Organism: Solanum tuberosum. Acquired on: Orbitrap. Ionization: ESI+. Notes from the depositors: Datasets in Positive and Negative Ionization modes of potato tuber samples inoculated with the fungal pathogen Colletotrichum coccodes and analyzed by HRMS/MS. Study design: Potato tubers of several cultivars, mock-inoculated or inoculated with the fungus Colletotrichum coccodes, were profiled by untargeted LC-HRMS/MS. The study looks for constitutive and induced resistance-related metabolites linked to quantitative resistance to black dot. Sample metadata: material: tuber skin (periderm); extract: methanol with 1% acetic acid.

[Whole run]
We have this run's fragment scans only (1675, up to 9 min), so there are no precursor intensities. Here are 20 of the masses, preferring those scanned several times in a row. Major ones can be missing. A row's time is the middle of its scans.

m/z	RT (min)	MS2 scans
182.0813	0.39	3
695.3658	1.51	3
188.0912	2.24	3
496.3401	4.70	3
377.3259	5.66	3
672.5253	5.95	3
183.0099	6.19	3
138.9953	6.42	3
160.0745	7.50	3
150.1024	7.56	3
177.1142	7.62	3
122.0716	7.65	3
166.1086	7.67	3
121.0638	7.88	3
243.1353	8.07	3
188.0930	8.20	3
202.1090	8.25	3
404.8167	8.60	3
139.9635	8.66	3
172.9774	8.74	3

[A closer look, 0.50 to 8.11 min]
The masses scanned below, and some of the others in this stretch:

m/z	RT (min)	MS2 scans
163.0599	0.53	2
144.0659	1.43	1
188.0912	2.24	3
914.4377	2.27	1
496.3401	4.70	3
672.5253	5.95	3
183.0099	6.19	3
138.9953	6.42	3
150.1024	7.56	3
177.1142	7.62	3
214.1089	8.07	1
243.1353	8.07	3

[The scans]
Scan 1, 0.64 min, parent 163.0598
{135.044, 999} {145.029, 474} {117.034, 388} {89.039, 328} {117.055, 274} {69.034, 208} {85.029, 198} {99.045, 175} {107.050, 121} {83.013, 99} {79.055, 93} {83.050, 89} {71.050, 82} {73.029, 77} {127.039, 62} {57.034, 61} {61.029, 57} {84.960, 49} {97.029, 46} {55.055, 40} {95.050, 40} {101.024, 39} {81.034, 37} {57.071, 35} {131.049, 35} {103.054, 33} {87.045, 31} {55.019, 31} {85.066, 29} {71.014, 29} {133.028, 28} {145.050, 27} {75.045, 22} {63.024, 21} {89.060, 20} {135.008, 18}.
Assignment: Tentative composition C6H11O5+. Much of the strong signal is not assigned to this ion.

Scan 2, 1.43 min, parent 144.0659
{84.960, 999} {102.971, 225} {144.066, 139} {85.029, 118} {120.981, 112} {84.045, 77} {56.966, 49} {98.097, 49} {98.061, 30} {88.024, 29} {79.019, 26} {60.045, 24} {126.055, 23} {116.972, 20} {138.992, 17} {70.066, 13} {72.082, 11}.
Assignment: The ion is C6H10NO3+. This ion alone may not settle the call. Much of the strong signal is not assigned to this ion.

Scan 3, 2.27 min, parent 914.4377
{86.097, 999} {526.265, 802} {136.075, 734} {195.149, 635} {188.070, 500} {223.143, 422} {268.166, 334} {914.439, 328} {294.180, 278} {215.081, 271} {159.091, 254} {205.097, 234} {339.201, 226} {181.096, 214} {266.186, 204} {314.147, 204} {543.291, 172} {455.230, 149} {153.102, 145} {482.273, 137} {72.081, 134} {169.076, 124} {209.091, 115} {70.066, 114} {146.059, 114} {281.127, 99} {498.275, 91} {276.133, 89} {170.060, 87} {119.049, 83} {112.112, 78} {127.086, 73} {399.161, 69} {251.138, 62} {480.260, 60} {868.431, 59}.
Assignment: Fragments with one fitting formula: 159.091 C10H11N2+, 112.112 C7H14N+, 86.097 C5H12N+, 72.081 C4H10N+, 70.066 C4H8N+.

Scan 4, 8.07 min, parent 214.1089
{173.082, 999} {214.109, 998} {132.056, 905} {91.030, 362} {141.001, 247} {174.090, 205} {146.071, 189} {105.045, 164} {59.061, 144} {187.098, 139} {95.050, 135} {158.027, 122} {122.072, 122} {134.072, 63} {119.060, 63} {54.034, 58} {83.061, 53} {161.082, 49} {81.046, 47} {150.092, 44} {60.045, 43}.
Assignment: Tentative composition C11H12N5+.
Assigned peaks: m/z 54.034 C3H4N+ | m/z 59.061 C2H7N2+ | m/z 83.061 C4H7N2+ | m/z 91.030 C5H3N2+ | m/z 105.045 C6H5N2+ | m/z 119.060 C7H7N2+ (loss of C4H5N3) | m/z 122.072 C6H8N3+ (loss of C5H4N2) | m/z 132.056 C7H6N3+ (loss of C4H6N2) | m/z 134.072 C7H8N3+ (loss of C4H4N2) | m/z 146.071 C8H8N3+ (loss of C3H4N2) | m/z 161.082 C8H9N4+ (loss of C3H3N) | m/z 173.082 C9H9N4+ (loss of C2H3N) | m/z 174.090 C9H10N4+• | m/z 187.098 C10H11N4+ (loss of HCN) | m/z 214.109 precursor

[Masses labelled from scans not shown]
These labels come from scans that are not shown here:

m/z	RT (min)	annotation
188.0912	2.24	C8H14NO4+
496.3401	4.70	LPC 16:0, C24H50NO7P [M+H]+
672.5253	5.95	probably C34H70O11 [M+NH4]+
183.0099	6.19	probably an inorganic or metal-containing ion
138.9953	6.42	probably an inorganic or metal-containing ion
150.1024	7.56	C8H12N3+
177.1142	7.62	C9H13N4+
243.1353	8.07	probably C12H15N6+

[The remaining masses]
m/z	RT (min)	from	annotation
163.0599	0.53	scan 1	tentatively C6H11O5+ (the spectrum may be mixed)
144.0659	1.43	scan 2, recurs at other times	probably C6H10NO3+ (the spectrum may be mixed) (perhaps background, or a peak's tail)
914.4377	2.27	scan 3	unlabelled
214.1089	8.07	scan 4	tentatively C11H12N5+